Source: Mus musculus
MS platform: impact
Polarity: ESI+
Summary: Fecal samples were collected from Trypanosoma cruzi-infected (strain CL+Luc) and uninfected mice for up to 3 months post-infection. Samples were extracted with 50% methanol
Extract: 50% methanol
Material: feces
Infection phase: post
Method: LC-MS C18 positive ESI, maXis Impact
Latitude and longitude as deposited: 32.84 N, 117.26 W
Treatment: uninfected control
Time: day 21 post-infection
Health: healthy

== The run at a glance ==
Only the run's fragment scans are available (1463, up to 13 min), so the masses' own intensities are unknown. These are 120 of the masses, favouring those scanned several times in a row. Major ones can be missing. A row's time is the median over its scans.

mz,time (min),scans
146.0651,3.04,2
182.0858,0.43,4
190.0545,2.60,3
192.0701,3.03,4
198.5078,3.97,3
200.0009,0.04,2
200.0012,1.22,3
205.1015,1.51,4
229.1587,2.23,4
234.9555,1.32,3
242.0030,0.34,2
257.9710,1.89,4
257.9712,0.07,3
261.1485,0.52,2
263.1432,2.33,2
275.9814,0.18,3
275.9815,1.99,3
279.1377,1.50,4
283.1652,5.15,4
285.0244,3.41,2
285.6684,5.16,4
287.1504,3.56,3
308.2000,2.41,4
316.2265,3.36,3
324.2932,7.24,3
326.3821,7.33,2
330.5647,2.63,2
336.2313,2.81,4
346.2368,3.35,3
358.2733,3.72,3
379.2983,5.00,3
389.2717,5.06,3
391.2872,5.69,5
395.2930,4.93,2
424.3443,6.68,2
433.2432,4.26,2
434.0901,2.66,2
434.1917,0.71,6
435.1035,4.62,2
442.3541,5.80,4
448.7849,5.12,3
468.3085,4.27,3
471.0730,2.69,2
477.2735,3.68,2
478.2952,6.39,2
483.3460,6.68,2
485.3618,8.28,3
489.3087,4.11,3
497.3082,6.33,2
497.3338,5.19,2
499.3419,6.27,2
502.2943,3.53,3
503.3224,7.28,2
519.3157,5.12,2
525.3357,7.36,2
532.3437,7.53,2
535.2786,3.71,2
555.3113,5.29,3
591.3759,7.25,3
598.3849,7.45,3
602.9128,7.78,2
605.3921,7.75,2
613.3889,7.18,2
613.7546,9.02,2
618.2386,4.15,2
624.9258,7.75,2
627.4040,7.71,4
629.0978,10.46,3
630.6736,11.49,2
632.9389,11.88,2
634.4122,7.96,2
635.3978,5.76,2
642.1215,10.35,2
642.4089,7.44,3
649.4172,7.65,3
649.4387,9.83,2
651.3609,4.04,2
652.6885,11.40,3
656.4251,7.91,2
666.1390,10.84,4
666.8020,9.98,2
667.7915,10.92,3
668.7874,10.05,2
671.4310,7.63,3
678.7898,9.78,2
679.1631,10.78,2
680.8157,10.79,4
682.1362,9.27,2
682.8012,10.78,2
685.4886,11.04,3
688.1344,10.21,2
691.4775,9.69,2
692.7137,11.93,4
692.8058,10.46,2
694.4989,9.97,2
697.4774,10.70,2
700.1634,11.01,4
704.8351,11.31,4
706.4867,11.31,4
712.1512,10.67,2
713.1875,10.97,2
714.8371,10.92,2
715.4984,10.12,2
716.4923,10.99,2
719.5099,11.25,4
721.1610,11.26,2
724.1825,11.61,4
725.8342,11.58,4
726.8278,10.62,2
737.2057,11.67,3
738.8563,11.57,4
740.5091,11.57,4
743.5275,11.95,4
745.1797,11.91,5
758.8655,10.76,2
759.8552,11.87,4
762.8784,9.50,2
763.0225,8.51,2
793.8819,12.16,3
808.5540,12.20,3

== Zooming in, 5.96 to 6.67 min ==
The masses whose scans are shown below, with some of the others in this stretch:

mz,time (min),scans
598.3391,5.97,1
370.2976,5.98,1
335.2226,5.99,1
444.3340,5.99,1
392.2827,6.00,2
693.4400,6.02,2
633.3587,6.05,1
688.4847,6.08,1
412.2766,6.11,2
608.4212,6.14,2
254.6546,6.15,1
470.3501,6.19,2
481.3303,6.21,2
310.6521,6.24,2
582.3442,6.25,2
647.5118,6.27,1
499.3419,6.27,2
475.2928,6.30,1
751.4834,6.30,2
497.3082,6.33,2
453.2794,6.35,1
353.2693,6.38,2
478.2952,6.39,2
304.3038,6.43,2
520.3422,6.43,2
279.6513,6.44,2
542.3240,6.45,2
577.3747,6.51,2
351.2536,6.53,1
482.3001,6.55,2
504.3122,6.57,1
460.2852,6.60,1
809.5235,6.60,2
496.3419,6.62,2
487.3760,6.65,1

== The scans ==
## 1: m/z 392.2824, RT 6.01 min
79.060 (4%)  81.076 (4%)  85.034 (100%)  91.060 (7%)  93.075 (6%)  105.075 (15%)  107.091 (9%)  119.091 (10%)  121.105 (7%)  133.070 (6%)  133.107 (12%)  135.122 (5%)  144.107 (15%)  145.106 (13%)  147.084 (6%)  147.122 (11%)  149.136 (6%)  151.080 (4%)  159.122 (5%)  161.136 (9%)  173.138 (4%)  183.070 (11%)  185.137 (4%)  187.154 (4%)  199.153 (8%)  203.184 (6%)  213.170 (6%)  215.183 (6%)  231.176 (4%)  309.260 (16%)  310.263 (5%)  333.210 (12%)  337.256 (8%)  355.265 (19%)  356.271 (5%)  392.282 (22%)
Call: Tentative composition C23H38NO4+. A better scan would help confirm this. Some main peaks are unassigned, so the spectrum may be mixed.

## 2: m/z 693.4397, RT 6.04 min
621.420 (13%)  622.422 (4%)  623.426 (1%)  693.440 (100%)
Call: Ion C33H66NaO13+, likely [M+Na]+ of C33H66O13; structure open. Another ion of the same compound would help confirm this. Confidence 0.79.

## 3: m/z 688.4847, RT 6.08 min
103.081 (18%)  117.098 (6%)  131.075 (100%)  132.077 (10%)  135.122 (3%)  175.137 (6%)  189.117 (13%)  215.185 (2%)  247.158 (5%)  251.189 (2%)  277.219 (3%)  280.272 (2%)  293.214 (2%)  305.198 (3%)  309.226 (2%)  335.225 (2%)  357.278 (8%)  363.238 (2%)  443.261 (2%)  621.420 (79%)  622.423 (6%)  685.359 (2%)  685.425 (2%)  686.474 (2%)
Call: Comes out with scan 2, and together they fit one molecule, C33H66O13, as [M+Na]+ there and [M+NH4]+ here. So this ion is probably C33H70NO13+.
Peak assignments: 621.420 C32H61O11+

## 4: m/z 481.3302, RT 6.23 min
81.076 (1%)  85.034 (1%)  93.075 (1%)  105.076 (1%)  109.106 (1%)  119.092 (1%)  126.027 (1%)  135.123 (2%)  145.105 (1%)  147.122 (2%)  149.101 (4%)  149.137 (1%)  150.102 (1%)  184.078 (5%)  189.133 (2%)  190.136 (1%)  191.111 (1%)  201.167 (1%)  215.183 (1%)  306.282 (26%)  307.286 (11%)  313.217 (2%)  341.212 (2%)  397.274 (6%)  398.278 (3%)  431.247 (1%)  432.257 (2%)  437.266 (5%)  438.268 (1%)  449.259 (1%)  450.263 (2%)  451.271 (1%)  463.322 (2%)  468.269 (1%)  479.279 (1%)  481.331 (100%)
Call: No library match. Candidate ion formulas, none certain: C26H45N2O6+, score 0.61. The first would be C26H44N2O6 as [M+H]+. Under C26H45N2O6+: assigned ions: 463.322 C26H43N2O5+, 437.266 C23H37N2O6+, 341.212 C17H29N2O5+, 313.217 C16H29N2O4+, 306.282 C20H36NO+, 184.078 C12H10NO+.

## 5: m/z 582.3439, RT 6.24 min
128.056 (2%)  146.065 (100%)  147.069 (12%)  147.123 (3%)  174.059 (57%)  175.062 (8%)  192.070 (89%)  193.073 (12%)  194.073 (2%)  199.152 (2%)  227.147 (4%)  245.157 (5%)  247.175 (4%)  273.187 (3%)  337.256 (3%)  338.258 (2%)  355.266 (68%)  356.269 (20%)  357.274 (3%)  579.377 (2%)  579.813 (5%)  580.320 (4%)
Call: Ion formula C34H48NO7+; adduct and structure open. A better scan would help confirm this.

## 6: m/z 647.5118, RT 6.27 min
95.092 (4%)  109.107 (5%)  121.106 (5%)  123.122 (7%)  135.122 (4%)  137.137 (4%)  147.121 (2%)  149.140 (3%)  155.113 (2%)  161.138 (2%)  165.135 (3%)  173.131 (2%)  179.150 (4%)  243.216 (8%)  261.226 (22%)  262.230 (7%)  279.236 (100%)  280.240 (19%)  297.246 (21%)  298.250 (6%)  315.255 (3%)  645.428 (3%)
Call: Tentative composition C36H71O9+. Confidence 0.57.
Peak assignments: 279.236 C18H31O2+ | 297.246 C18H33O3+

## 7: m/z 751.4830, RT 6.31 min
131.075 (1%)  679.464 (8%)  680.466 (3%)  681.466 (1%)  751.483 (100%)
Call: Tentative composition C36H72NaO14+. Another ion of the same compound would help confirm this. Confidence 0.77.

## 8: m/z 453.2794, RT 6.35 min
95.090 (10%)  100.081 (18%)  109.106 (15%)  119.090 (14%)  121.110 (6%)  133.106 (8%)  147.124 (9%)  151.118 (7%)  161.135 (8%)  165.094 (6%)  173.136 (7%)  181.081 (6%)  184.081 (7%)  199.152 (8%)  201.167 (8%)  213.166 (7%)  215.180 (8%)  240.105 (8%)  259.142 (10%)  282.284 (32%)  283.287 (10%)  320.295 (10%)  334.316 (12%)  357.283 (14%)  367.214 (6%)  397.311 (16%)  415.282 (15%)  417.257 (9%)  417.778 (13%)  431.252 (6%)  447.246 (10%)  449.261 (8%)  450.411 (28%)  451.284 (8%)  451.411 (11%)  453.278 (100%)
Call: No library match. No confident formula. Mass differences fit 2 H2O to 417.257. Fragments with one fitting formula: 147.124 C5H15N4O+.

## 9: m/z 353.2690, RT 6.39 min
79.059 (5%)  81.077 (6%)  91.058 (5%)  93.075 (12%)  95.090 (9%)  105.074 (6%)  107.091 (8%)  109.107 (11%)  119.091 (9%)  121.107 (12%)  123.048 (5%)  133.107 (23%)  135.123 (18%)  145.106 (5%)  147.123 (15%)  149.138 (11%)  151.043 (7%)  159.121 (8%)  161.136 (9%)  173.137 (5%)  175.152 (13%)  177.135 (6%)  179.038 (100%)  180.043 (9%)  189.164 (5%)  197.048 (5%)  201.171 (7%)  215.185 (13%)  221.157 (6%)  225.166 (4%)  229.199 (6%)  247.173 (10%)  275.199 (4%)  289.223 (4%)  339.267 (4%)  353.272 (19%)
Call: Tentative composition C21H37O4+. A better scan would help confirm this. Some main peaks are unassigned, so the spectrum may be mixed.

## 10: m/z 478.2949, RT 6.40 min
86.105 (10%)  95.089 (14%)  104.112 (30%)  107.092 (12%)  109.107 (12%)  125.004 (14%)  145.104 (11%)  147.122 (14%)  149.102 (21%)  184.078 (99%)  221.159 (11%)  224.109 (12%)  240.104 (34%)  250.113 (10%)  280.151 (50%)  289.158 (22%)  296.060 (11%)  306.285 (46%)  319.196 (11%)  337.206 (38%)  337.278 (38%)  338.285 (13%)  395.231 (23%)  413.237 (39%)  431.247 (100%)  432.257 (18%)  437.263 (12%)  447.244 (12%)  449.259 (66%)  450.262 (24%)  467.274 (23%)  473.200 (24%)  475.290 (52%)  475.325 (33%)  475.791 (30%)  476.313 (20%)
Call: Ion formula C23H45NO7P+; adduct and structure open. Confidence 0.95. Class: Glycerophospholipids.
Peak assignments: 184.078 C12H10NO+ | 224.109 C15H14NO+ | 240.104 C15H14NO2+ | 289.158 C14H26O4P+ | 337.278 C21H37O3+ | 338.285 C17H41NO3P+ | 432.257 C21H39NO6P+ (C2H6O lost)

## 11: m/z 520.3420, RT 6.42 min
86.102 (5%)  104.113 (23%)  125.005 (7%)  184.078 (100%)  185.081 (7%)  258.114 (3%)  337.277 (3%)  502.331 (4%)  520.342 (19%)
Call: LPC 18:2, C26H50NO7P, [M+H]+ (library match). (lysophosphatidylcholine).
Peak assignments: 184.078 C12H10NO+ | 502.331 C26H49NO6P+ (H2O lost) | 520.342 C26H51NO7P+ (precursor)

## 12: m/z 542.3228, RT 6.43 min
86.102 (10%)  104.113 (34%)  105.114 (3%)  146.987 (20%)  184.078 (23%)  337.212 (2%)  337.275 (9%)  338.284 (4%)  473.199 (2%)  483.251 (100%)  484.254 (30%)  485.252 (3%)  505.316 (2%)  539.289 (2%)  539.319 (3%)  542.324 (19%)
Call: Comes out with scan 11, and together they fit one molecule, C26H50NO7P, as [M+H]+ there and [M+Na]+ here. That would make the ion C26H50NNaO7P+.
Peak assignments: 184.078 C12H10NO+ | 483.251 C23H41NaO7P+ (C3H9N lost) | 542.324 C26H50NNaO7P+ (precursor)

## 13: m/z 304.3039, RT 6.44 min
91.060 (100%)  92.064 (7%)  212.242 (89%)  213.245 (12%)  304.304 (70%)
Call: Tentative composition C21H38N+. A better scan would help confirm this. Some main peaks are unassigned, so the spectrum may be mixed.

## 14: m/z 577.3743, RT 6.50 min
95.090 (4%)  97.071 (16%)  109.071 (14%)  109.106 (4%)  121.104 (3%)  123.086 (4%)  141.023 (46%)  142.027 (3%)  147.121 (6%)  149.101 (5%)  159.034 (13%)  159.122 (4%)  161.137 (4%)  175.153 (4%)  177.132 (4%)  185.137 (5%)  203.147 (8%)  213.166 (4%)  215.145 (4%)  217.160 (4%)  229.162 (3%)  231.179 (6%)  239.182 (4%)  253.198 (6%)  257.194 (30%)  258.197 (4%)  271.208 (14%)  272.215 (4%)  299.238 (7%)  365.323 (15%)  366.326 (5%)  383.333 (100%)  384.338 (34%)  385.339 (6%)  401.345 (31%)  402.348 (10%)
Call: Ion C33H53O8+, likely [M+H]+ of C33H52O8; structure open. Confidence 0.87. Class: Steroids and steroid derivatives.
Peak assignments: 213.166 C16H21+ | 217.160 C15H21O+ | 253.198 C19H25+ | 271.208 C19H27O+ | 299.238 C21H31O+ | 365.323 C27H41+ | 383.333 C27H43O+ | 401.345 C27H45O2+

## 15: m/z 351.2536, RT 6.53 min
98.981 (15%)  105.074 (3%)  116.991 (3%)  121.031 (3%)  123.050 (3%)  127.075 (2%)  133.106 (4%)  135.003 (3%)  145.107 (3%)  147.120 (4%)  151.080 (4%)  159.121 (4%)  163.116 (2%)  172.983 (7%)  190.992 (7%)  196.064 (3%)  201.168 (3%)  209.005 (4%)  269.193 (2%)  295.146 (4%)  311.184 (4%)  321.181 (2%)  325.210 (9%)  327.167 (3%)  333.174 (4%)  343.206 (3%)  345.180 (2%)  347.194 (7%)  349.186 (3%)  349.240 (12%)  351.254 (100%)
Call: Tentative composition C19H36NaO4+. Another ion of the same compound would help confirm this.

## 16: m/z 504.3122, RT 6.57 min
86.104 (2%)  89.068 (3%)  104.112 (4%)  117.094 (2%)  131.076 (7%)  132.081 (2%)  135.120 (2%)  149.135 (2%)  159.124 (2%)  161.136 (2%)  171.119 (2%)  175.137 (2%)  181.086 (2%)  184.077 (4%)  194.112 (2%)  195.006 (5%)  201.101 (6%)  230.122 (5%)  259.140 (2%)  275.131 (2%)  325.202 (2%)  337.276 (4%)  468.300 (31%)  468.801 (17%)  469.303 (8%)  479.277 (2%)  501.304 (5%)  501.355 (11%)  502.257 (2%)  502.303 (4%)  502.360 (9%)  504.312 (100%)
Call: Tentative composition C25H47NO7P+. Possibly formed in the source.

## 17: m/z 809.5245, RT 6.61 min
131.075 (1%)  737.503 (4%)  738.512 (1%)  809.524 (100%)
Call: Ion C39H78NaO15+, likely [M+Na]+ of C39H78O15; structure open. Another ion of the same compound would help confirm this. Confidence 0.71.

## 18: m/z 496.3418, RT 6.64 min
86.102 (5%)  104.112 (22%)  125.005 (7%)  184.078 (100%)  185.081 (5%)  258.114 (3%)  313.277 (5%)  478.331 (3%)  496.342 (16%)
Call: Ion formula C24H51NO7P+; adduct and structure open. Confidence 0.99. Class: Glycerophospholipids.
Peak assignments: 184.078 C12H10NO+ | 313.277 C19H37O3+ | 496.342 C24H51NO7P+ (precursor)

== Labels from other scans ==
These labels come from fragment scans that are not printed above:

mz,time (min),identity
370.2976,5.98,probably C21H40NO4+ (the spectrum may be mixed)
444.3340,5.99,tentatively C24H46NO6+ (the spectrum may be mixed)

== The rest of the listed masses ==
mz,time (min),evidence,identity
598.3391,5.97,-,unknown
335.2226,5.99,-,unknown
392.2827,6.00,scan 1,tentatively C23H38NO4+ (the spectrum may be mixed)
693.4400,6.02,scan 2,probably C33H66O13 [M+Na]+
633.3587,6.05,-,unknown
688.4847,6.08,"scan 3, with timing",probably [M+NH4]+ of the molecule that gives 693.4400 (C33H66O13)
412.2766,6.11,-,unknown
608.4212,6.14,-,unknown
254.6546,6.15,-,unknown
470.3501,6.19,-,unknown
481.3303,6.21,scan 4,unknown
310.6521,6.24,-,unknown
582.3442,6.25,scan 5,probably C34H48NO7+
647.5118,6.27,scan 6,tentatively C36H71O9+
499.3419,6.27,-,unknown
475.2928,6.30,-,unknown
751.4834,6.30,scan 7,tentatively C36H72NaO14+
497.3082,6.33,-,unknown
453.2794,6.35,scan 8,unknown
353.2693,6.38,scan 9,tentatively C21H37O4+ (the spectrum may be mixed)
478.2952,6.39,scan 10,C23H45NO7P+
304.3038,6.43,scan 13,tentatively C21H38N+ (the spectrum may be mixed)
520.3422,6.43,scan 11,"putatively LPC 18:2, C26H50NO7P [M+H]+"
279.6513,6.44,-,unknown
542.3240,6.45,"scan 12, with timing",probably [M+Na]+ of the molecule that gives 520.3422 (putatively LPC 18:2)
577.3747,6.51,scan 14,probably C33H52O8 [M+H]+
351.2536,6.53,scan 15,tentatively C19H36NaO4+
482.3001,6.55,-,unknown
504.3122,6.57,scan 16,tentatively C25H47NO7P+
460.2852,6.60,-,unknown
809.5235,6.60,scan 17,probably C39H78O15 [M+Na]+
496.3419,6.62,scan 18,C24H51NO7P+
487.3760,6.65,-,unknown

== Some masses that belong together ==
- At 6.02 min, 2 masses probably come from one molecule, C33H66O13: 693.4400 [M+Na]+ and 688.4847 [M+NH4]+.
- At 6.43 min, 2 masses probably come from one molecule, putatively LPC 18:2 (C26H50NO7P): 520.3422 [M+H]+ and 542.3240 [M+Na]+.